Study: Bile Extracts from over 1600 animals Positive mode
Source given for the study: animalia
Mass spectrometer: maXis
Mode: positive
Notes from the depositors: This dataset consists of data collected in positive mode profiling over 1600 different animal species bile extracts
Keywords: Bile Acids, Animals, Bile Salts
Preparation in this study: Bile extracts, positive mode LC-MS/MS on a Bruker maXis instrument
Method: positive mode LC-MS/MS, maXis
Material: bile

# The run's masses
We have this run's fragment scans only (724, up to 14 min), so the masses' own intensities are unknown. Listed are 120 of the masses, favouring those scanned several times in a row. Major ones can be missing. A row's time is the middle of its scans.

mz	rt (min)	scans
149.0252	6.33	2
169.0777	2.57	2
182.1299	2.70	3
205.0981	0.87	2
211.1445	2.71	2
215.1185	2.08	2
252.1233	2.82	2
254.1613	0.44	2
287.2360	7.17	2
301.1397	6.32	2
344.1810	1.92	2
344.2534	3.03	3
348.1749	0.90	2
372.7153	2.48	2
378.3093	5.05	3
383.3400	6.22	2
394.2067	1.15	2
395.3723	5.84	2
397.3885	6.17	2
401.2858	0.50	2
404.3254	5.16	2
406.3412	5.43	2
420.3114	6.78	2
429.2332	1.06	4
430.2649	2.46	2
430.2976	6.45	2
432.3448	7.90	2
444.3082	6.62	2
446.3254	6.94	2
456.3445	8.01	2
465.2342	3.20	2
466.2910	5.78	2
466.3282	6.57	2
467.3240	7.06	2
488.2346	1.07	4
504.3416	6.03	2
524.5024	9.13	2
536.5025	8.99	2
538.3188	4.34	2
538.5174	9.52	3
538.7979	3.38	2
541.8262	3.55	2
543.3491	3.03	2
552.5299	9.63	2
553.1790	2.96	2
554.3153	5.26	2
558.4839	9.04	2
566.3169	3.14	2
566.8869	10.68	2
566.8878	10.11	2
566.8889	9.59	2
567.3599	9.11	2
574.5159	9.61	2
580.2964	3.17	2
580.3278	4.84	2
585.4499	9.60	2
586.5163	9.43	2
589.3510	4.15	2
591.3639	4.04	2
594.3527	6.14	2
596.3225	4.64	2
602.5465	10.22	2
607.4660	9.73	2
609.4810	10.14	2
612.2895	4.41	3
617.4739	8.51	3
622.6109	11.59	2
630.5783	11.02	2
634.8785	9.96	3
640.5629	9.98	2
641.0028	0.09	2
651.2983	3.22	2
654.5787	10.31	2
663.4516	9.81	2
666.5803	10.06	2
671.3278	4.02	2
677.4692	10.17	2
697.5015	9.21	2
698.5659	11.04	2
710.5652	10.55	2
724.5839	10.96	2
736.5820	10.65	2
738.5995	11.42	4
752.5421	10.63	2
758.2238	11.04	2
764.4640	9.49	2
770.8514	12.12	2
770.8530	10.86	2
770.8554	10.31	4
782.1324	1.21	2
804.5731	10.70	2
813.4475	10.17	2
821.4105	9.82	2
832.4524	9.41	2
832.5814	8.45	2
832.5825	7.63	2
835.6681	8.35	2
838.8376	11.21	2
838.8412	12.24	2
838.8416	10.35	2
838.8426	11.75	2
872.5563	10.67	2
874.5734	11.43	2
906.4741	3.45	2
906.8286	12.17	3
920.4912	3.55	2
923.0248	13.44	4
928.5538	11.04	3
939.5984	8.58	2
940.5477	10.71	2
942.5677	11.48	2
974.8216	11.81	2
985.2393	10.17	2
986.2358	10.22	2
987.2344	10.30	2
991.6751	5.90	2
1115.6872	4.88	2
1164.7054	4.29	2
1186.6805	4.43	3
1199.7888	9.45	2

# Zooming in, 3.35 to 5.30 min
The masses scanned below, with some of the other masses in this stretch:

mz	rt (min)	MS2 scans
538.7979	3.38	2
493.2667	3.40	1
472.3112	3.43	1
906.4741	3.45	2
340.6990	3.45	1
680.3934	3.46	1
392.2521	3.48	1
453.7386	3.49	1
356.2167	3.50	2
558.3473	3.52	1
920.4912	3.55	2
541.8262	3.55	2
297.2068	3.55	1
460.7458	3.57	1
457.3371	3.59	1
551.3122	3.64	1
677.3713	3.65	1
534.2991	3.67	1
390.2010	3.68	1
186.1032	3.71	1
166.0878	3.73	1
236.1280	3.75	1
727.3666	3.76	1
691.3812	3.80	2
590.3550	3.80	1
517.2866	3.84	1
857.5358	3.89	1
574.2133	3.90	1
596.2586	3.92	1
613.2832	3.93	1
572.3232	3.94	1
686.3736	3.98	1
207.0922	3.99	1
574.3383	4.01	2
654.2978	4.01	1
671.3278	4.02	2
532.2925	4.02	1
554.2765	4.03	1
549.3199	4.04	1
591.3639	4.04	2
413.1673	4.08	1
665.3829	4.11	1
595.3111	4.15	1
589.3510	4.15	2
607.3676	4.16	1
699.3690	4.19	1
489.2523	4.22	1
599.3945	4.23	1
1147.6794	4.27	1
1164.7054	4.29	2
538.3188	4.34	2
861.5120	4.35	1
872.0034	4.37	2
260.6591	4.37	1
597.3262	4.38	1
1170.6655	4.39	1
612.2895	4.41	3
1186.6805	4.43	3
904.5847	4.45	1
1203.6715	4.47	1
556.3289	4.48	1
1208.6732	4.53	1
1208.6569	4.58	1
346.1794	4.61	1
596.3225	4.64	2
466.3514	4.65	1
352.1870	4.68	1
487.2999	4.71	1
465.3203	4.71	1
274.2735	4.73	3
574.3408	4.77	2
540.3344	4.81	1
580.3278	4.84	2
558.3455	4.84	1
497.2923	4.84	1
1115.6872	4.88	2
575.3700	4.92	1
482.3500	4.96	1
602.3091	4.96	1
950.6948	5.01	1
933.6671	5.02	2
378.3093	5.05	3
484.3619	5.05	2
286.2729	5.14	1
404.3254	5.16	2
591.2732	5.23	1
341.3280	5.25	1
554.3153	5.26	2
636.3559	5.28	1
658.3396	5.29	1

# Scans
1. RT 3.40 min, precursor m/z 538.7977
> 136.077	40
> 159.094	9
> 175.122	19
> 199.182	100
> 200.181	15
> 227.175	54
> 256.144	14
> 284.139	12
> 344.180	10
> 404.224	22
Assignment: Low-mass fragments fit 136.077 C8H10NO+.

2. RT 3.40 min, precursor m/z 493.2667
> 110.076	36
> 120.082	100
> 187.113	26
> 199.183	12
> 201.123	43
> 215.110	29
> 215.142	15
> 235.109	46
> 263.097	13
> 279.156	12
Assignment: C24H37N4O7+; most likely C24H36N4O7 as [M+H]+. No structure assigned. This scan alone may not settle the call. Confidence 0.72.

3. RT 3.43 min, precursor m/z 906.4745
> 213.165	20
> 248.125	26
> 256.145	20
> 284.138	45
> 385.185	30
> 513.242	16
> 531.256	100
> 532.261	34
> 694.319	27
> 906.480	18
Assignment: No annotation.

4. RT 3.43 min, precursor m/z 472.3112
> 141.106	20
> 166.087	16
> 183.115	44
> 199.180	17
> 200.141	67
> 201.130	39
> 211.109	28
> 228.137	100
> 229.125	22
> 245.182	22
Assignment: No confident match or formula.

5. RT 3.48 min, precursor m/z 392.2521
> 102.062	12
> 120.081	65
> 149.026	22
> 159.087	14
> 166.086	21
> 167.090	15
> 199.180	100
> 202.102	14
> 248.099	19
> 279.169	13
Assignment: Best ion formula, uncertain: C21H34N3O4+. Confidence 0.59.
Chance of each structure for C21H33N3O4 [M+H]+:
- Leu-Leu-Phe, CC(C)CC(N)C(=O)NC(CC(C)C)C(=O)NC(Cc1ccccc1)C(=O)O, p=23%
- Ile-Leu-Phe, CCC(C)C(N)C(=O)NC(CC(C)C)C(=O)NC(Cc1ccccc1)C(=O)O, p=10%
- Leu-Phe-Leu, CC(C)CC(N)C(=O)NC(Cc1ccccc1)C(=O)NC(CC(C)C)C(=O)O, p=5%
- something else, p=62%

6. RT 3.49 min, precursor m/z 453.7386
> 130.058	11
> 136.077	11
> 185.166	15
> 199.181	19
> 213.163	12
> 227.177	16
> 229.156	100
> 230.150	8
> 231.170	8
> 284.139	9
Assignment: Low-mass fragments fit 136.077 C8H10NO+.

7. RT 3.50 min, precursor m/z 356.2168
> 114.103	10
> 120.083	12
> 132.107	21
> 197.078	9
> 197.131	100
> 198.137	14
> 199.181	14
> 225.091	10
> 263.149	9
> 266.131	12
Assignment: Best ion formula, uncertain: C17H30N3O5+. Confidence 0.56.
Chance of each structure for C17H31N3O6 [M+H-H2O]+:
- Glu-Leu-Leu, CC(C)CC(NC(=O)C(CC(C)C)NC(=O)C(N)CCC(=O)O)C(=O)O, p=7%
- CC(C)CC(NC(=O)C(CC(C)C)NC(=O)CCC(N)C(=O)O)C(=O)O, p=3%
- something else, p=90%

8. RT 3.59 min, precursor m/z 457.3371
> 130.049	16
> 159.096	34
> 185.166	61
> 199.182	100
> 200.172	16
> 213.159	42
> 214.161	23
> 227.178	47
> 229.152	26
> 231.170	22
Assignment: Best ion formula, uncertain: C23H45N4O5+. Confidence 0.54.

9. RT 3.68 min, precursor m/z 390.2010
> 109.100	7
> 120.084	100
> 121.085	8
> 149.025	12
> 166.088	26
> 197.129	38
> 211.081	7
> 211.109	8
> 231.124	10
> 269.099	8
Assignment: Assigned ions: 197.129 C10H17N2O2+, 166.088 C9H12NO2+. Best ion formula, uncertain: C20H28N3O5+. Some main peaks are unassigned, so the spectrum may be mixed.

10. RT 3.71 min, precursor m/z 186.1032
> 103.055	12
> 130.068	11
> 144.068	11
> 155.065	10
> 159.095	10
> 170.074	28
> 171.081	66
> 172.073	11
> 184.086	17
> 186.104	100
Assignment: Best ion formula, uncertain: C11H12N3+. This spectrum alone may not be enough to confirm it.

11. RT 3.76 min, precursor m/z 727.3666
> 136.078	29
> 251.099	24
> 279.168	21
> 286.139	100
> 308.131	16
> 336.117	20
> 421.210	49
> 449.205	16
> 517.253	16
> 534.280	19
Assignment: Fragments: 251.099 C16H12FN2+, 136.078 C5H11FNO2+. Ion C39H48FN8O5+; neutral C39H47FN8O5, RDBE 20; structure open.

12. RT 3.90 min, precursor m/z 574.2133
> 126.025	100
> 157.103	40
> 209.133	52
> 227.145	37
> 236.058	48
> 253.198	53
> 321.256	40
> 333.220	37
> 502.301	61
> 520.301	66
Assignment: Low-mass fragments fit 157.103 C12H13+.

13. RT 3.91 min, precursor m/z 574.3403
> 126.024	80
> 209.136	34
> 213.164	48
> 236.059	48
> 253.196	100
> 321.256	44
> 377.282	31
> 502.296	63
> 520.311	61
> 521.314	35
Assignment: Assigned ions: 520.311 C29H46NO5S+, 253.196 C19H25+, 213.164 C16H21+. [M+H]+ of C29H51NO8S: CC(CCC(O)C(C)C(=O)NCCS(=O)(=O)O)C1CCC2C3C(O)CC4CC(O)CCC4(C)C3CC(O)C12C, or an isomer much like it. Confidence 0.92. Class: Steroids and steroid derivatives.
Chance of each structure for C29H51NO8S [M+H]+:
- CC(CCC(O)C(C)C(=O)NCCS(=O)(=O)O)C1CCC2C3C(O)CC4CC(O)CCC4(C)C3CC(O)C12C, p=29%
- something else, p=71%

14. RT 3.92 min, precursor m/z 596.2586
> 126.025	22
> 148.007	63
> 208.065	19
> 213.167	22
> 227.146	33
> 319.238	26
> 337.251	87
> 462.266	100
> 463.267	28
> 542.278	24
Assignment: Assigned product ions: 227.146 C16H19O+, 213.167 C13H25S+, 208.065 C7H14NO4S+, 148.007 C4H6NO3S+. Tentatively 3-Sulfocholyltaurine, CC(CCC(=O)NCCS(=O)(=O)O)C1CCC2C3C(O)CC4CC(OS(=O)(=O)O)CCC4(C)C3CC(O)C12C or a related isomer (C26H45NO10S2, [M+H]+). Confidence 0.52. Class: Steroids and steroid derivatives.
Chance of each structure for C26H45NO10S2 [M+H]+:
- 3-Sulfocholyltaurine, CC(CCC(=O)NCCS(=O)(=O)O)C1CCC2C3C(O)CC4CC(OS(=O)(=O)O)CCC4(C)C3CC(O)C12C, p=40%
- CC(CCC(=O)NCCS(=O)(=O)O)C1CCC2C3C(OS(=O)(=O)O)CC4CC(O)CCC4(C)C3CC(O)C12C, p=13%
- CC(CCC(=O)NCCS(=O)(=O)O)C1CCC2C3C(OS(=O)(=O)O)C(O)C4CC(O)CCC4(C)C3CCC12C, p=6%
- something else, p=41%

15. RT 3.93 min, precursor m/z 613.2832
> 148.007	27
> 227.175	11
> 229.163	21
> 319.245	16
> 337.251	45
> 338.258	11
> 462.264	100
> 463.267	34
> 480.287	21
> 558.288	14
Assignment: Comes out with scan 14, and the two masses fit one molecule, C26H45NO10S2, as [M+H]+ there and [M+NH4]+ here. Tentatively 3-Sulfocholyltaurine, CC(CCC(=O)NCCS(=O)(=O)O)C1CCC2C3C(O)CC4CC(OS(=O)(=O)O)CCC4(C)C3CC(O)C12C or a related isomer (C26H45NO10S2, [M+NH4]+). Confidence 0.52. Class: Steroids and steroid derivatives. This scan alone may not settle the call.
Chance of each structure for C26H45NO10S2 [M+NH4]+:
- 3-Sulfocholyltaurine, CC(CCC(=O)NCCS(=O)(=O)O)C1CCC2C3C(O)CC4CC(OS(=O)(=O)O)CCC4(C)C3CC(O)C12C, p=25%
- CC(CCC(=O)NCCS(=O)(=O)O)C1CCC2C3C(OS(=O)(=O)O)CC4CC(O)CCC4(C)C3CC(O)C12C, p=12%
- CC(CCC(=O)NCCS(=O)(=O)O)C1CCC2C3C(O)CC4CC(O)CCC4(C)C3CC(OS(=O)(=O)O)C12C (in silico), p=3%
- something else, p=60%

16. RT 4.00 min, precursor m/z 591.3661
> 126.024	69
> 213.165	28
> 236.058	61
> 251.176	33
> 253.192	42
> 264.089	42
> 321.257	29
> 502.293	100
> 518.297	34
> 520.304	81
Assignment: Elutes with scan 13, and the two masses fit one molecule, C29H51NO8S, as [M+H]+ there and [M+NH4]+ here. So this ion is probably C29H55N2O8S+.

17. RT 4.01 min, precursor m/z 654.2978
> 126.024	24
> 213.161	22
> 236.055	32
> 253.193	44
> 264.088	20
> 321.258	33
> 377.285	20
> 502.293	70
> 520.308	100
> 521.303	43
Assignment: C29H52NO11S2+; most likely C29H51NO11S2 as [M+H]+. No structure assigned. Confidence 0.82. Class: Steroids and steroid derivatives.
Chance of each structure for C29H51NO11S2 [M+H]+:
- CC(CCC(O)C(C)C(=O)NCCS(=O)(=O)O)C1CCC2C3C(O)CC4CC(OS(=O)(=O)O)CCC4(C)C3CC(O)C12C (in silico), p=9%
- CC(CCC(OS(=O)(=O)O)C(C)C(=O)NCCS(=O)(=O)O)C1CCC2C3C(O)CC4CC(O)CCC4(C)C3CC(O)C12C (in silico), p=7%
- CC(CCC(O)C(C)C(=O)NCCS(=O)(=O)O)C1CCC2C3C(OS(=O)(=O)O)CC4CC(O)CCC4(C)C3CC(O)C12C (in silico), p=4%
- something else, p=80%

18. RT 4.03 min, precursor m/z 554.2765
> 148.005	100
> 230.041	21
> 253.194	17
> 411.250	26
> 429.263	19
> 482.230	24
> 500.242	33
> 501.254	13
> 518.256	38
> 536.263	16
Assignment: Best ion formula, uncertain: C26H45NNaO8S+. Confidence 0.71. Class: Steroids and steroid derivatives.
Chance of each structure for C26H45NO8S [M+Na]+:
- CC(CC(O)C(=O)NCCS(=O)(=O)O)C1CCC2C3C(O)CC4CC(O)CCC4(C)C3CC(O)C12C, p=6%
- CC(CCC(=O)NCCS(=O)(=O)O)C1CCC2C3C(O)C(O)C4CC(O)CCC4(C)C3CC(O)C12C (in silico), p=4%
- something else, p=90%

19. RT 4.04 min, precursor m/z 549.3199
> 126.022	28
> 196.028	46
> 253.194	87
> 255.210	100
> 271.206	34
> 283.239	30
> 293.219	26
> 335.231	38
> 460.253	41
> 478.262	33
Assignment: Best ion formula, uncertain: C26H49N2O8S+. Confidence 0.70. Class: Steroids and steroid derivatives. This scan alone may not settle the call.

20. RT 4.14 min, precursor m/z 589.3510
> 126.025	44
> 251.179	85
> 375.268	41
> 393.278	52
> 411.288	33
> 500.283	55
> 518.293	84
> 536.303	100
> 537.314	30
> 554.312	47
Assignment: The ion is C29H53N2O8S+. This ion alone may not settle the call. Confidence 0.91.

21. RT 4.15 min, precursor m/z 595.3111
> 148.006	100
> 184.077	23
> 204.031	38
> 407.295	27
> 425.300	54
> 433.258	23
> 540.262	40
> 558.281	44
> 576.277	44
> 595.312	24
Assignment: No annotation.

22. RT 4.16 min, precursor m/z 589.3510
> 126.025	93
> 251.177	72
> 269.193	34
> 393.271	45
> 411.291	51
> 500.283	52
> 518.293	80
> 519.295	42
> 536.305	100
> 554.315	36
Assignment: Best ion formula, uncertain: C29H53N2O8S+. This ion alone may not settle the call. Confidence 0.66.

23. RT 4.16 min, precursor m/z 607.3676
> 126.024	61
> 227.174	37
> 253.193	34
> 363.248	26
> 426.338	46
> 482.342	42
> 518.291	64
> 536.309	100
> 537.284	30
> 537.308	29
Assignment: Unknown.

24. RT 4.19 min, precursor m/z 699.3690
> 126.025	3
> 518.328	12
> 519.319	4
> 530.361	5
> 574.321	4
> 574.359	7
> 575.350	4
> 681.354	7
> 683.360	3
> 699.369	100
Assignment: Unknown.

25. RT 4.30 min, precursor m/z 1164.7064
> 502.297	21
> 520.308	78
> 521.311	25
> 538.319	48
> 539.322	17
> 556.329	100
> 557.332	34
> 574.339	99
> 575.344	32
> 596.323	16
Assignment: Best ion formula, uncertain: C58H106N3O16S2+. This ion alone may not settle the call. Some main peaks are unassigned, so the spectrum may be mixed.

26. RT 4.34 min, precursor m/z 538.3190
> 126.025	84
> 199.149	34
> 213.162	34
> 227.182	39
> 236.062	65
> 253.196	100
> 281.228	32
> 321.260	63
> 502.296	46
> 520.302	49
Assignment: Fragment formulas: 321.260 C24H33+, 253.196 C19H25+, 227.182 C17H23+, 199.149 C15H19+. Tentatively CC(CCC(O)C(C)C(=O)NCCS(=O)(=O)O)C1CCC2C3C(O)CC4CC(O)CCC4(C)C3CC(O)C12C or a related isomer (C29H51NO8S, [M+H-2H2O]+). Confidence 0.56. Class: Steroids and steroid derivatives.

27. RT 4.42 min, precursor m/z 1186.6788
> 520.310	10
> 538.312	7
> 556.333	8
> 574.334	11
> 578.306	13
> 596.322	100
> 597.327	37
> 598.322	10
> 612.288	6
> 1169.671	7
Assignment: Best ion formula, uncertain: C60H100NO22+. This ion alone may not settle the call. Some main peaks are unassigned, so the spectrum may be mixed.

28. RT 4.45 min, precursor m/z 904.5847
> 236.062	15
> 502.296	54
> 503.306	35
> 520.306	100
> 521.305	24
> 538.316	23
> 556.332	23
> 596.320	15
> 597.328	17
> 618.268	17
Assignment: Best ion formula, uncertain: C52H83NNaO10+. This ion alone may not settle the call. Confidence 0.88.

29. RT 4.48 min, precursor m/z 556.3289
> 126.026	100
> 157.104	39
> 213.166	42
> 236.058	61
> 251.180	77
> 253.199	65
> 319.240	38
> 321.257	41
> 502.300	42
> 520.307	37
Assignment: Neutral losses: 3 H2O to 502.300. C29H50NO7S+; most likely C29H49NO7S as [M+H]+. No structure assigned. Confidence 0.76. Class: Steroids and steroid derivatives. This scan alone may not settle the call.
Chance of each structure:
- CC(CCCC(C)C1CCC2C3C(O)CC4CC(=O)CCC4(C)C3CC(O)C12C)C(=O)NCCS(=O)(=O)O as [M+H]+ (in silico), p=15%
- CC(CCCC(C)C1CC(O)C2C3CC(O)C4(O)CC(O)CCC4(C)C3CCC12C)C(=O)NCCS(=O)(=O)O as [M+H-H2O]+, p=3%
- something else, p=82%

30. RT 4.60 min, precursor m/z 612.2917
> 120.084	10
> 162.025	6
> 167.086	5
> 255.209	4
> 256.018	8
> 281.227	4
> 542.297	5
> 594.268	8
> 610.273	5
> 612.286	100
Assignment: Unassigned.

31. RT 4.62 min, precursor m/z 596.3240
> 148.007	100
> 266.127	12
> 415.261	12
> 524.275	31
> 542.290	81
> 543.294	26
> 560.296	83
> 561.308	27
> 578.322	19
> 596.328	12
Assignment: [M+Na]+ of C29H51NO8S; probably CC(CCC(O)C(C)C(=O)NCCS(=O)(=O)O)C1CCC2C3C(O)CC4CC(O)CCC4(C)C3CC(O)C12C or a near isomer. Confidence 0.89. Class: Steroids and steroid derivatives.
Chance of each structure for C29H51NO8S [M+Na]+:
- CC(CCC(O)C(C)C(=O)NCCS(=O)(=O)O)C1CCC2C3C(O)CC4CC(O)CCC4(C)C3CC(O)C12C, p=21%
- something else, p=79%

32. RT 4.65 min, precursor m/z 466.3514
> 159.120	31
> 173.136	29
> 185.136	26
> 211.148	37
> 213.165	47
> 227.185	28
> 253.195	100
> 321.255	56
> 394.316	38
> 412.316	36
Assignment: C27H48NO5+; most likely C27H47NO5 as [M+H]+. No structure assigned.

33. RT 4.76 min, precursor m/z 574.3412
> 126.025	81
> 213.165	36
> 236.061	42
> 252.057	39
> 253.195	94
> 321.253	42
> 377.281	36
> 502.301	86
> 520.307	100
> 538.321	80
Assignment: The ion is C29H52NO8S+. Confidence 0.99. Class: Steroids and steroid derivatives.

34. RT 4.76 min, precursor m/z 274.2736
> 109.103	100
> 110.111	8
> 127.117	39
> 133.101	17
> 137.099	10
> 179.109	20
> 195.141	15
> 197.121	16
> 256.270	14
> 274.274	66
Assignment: Best ion formula, uncertain: C16H36NO2+. Some main peaks are unassigned, so the spectrum may be mixed.

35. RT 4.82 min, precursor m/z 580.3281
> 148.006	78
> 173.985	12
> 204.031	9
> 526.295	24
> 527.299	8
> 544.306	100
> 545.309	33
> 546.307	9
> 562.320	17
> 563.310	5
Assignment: Peaks explained: 562.320 C29H49NNaO6S+, 173.985 C3H5NNaO4S+, 148.006 C2H7NNaO3S+. C29H51NNaO7S+; most likely C29H51NO7S as [M+Na]+. No structure assigned. Confidence 0.98. Class: Steroids and steroid derivatives.

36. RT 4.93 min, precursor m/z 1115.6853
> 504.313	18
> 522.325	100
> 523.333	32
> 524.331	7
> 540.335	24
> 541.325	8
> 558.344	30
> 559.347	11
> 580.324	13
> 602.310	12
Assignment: Comes out with scan 35, and the two masses fit one molecule, C29H51NO7S, as [M+Na]+ there and [2M+H]+ here. So this ion is probably C58H103N2O14S2+.

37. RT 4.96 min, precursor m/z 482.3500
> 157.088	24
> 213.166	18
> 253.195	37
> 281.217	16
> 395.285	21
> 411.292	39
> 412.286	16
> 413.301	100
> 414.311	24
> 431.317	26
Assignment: Not annotated.

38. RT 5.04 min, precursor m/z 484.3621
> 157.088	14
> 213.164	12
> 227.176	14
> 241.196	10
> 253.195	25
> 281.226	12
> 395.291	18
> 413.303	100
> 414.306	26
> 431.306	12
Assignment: C27H50NO6+; most likely C27H46O6 as [M+NH4]+. No structure assigned.

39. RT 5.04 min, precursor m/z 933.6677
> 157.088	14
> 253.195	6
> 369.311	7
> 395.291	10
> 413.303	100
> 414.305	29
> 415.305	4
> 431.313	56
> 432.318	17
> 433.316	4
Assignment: Comes out with scan 38, and together they fit one molecule, C27H46O6, as [M+NH4]+ there and [2M+H]+ here. That would make the ion C54H93O12+.

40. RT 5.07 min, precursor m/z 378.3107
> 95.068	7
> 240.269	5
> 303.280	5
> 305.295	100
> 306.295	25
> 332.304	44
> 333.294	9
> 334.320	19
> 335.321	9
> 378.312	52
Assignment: C22H40N3O2+; most likely C22H39N3O2 as [M+H]+. No structure assigned. Confidence 0.92. Class: Carboxylic acids and derivatives.
Chance of each structure for C22H39N3O2 [M+H]+:
- CCCCCCCCCCCCCCCC1NC(C(=O)O)Cc2[nH]cnc21 (in silico), p=19%
- something else, p=81%

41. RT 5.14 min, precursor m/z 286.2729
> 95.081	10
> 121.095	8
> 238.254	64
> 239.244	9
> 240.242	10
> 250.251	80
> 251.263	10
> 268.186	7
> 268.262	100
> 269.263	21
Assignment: Best ion formula, uncertain: C17H36NO2+. This ion alone may not settle the call.

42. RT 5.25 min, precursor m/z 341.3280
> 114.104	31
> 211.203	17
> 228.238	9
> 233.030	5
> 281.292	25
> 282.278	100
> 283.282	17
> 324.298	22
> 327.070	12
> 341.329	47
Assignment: Tentative formulas, best first: C19H41N4O+, score 0.14. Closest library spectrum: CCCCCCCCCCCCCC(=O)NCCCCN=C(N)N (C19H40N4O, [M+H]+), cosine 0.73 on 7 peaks; too weak to name it.

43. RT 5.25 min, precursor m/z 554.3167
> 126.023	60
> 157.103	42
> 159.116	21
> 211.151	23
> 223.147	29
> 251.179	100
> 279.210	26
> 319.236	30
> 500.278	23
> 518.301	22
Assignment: Fragments: 251.179 C19H23+, 211.151 C13H23S+, 157.103 C12H13+, 126.023 C2H8NO3S+. The ion is C29H48NO7S+. Confidence 0.95. Class: Steroids and steroid derivatives.

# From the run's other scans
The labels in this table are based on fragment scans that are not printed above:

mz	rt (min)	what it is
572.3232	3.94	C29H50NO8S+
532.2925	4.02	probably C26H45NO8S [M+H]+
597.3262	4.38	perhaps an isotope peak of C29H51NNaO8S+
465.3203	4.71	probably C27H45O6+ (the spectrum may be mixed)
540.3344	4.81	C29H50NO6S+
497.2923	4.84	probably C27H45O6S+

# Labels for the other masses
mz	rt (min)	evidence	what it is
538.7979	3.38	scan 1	unlabelled
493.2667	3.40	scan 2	probably C24H36N4O7 [M+H]+
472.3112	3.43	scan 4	unlabelled
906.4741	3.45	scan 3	unlabelled
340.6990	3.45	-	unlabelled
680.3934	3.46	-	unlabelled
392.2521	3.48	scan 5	tentatively C21H34N3O4+
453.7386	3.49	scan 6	unlabelled
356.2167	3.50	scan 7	tentatively C17H30N3O5+
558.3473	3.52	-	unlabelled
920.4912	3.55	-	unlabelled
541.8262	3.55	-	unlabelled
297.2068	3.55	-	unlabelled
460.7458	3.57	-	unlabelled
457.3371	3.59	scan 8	tentatively C23H45N4O5+
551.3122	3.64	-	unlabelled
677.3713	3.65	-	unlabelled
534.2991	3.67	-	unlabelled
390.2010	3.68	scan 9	tentatively C20H28N3O5+ (the spectrum may be mixed)
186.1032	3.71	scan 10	tentatively C11H12N3+
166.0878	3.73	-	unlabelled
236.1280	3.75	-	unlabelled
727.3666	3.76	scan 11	C39H48FN8O5+
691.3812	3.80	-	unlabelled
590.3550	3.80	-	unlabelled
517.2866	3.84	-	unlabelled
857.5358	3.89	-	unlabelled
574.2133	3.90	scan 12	unlabelled
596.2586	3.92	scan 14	tentatively 3-Sulfocholyltaurine or an isomer, C26H45NO10S2 [M+H]+
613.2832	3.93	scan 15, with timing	probably [M+NH4]+ of the molecule that gives 596.2586 (tentatively 3-Sulfocholyltaurine or an isomer)
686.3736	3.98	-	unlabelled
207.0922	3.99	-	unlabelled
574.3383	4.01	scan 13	CC(CCC(O)C(C)C(=O)NCCS(=O)(=O)O)C1CCC2C3C(O)CC4CC(O)CCC4(C)C3CC(O)C12C or an isomer, C29H51NO8S [M+H]+
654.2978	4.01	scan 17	probably C29H51NO11S2 [M+H]+
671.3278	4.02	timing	probably [M+NH4]+ of the molecule that gives 654.2978 (C29H51NO11S2)
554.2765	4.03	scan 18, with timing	probably [M+Na]+ of the molecule that gives 532.2925 (C26H45NO8S)
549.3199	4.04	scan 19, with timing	probably [M+NH4]+ of the molecule that gives 532.2925 (C26H45NO8S)
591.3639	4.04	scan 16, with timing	probably [M+NH4]+ of the molecule that gives 574.3383 (C29H51NO8S)
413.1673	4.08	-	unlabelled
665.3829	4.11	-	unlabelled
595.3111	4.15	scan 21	unlabelled
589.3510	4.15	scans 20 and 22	probably C29H53N2O8S+
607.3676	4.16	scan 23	unlabelled
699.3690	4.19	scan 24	unlabelled
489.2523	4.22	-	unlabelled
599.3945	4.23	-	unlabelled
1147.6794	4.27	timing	probably [2M+H]+ of the molecule that gives 538.3188 (C29H51NO8S)
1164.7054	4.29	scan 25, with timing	probably [2M+NH4]+ of the molecule that gives 538.3188 (C29H51NO8S)
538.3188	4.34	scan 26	tentatively CC(CCC(O)C(C)C(=O)NCCS(=O)(=O)O)C1CCC2C3C(O)CC4CC(O)CCC4(C)C3CC(O)C12C or an isomer, C29H51NO8S [M+H-2H2O]+
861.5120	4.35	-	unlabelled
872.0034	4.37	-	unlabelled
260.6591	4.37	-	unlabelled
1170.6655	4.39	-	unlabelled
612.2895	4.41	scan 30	unlabelled
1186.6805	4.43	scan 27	tentatively C60H100NO22+ (the spectrum may be mixed)
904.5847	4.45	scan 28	tentatively C52H83NNaO10+
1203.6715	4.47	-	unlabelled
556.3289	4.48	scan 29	probably C29H49NO7S [M+H]+
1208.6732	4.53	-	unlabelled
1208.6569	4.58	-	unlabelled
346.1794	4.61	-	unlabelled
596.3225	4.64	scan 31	likely CC(CCC(O)C(C)C(=O)NCCS(=O)(=O)O)C1CCC2C3C(O)CC4CC(O)CCC4(C)C3CC(O)C12C or an isomer, C29H51NO8S [M+Na]+
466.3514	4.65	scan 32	probably C27H47NO5 [M+H]+
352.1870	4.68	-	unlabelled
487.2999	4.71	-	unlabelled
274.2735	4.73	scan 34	tentatively C16H36NO2+ (the spectrum may be mixed)
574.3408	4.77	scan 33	C29H52NO8S+
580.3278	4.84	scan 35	probably C29H51NO7S [M+Na]+
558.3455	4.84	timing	probably [M+H]+ of the molecule that gives 580.3278 (C29H51NO7S)
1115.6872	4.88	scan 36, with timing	probably [2M+H]+ of the molecule that gives 580.3278 (C29H51NO7S)
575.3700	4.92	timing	probably [M+NH4]+ of the molecule that gives 580.3278 (C29H51NO7S)
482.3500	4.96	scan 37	unlabelled
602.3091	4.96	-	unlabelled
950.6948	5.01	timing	probably [2M+NH4]+ of the molecule that gives 484.3619 (C27H46O6)
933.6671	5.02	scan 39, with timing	probably [2M+H]+ of the molecule that gives 484.3619 (C27H46O6)
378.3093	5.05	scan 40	probably C22H39N3O2 [M+H]+
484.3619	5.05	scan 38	probably C27H46O6 [M+NH4]+
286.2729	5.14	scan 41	tentatively C17H36NO2+
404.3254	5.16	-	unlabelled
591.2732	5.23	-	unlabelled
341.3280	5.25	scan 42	unlabelled
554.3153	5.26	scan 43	C29H48NO7S+
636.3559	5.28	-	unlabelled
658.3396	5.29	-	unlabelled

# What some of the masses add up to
- At 3.92 min, 2 masses probably come from one molecule, tentatively 3-Sulfocholyltaurine or an isomer (C26H45NO10S2): 596.2586 [M+H]+ and 613.2832 [M+NH4]+.
- At 4.01 min, 2 masses probably come from one molecule, CC(CCC(O)C(C)C(=O)NCCS(=O)(=O)O)C1CCC2C3C(O)CC4CC(O)CCC4(C)C3CC(O)C12C or an isomer (C29H51NO8S): 574.3383 [M+H]+ and 591.3639 [M+NH4]+.
- At 4.01 min, 2 masses probably come from one molecule, C29H51NO11S2: 654.2978 [M+H]+ and 671.3278 [M+NH4]+.
- At 4.02 min, 3 masses probably come from one molecule, C26H45NO8S: 532.2925 [M+H]+, 554.2765 [M+Na]+ and 549.3199 [M+NH4]+.
- At 4.34 min, 3 masses probably come from one molecule, tentatively CC(CCC(O)C(C)C(=O)NCCS(=O)(=O)O)C1CCC2C3C(O)CC4CC(O)CCC4(C)C3CC(O)C12C or an isomer (C29H51NO8S): 538.3188 [M+H-2H2O]+, 1147.6794 [2M+H]+ and 1164.7054 [2M+NH4]+.
- At 4.84 min, 4 masses probably come from one molecule, C29H51NO7S: 580.3278 [M+Na]+, 558.3455 [M+H]+, 575.3700 [M+NH4]+ and 1115.6872 [2M+H]+.
- At 5.05 min, 3 masses probably come from one molecule, C27H46O6: 484.3619 [M+NH4]+, 933.6671 [2M+H]+ and 950.6948 [2M+NH4]+.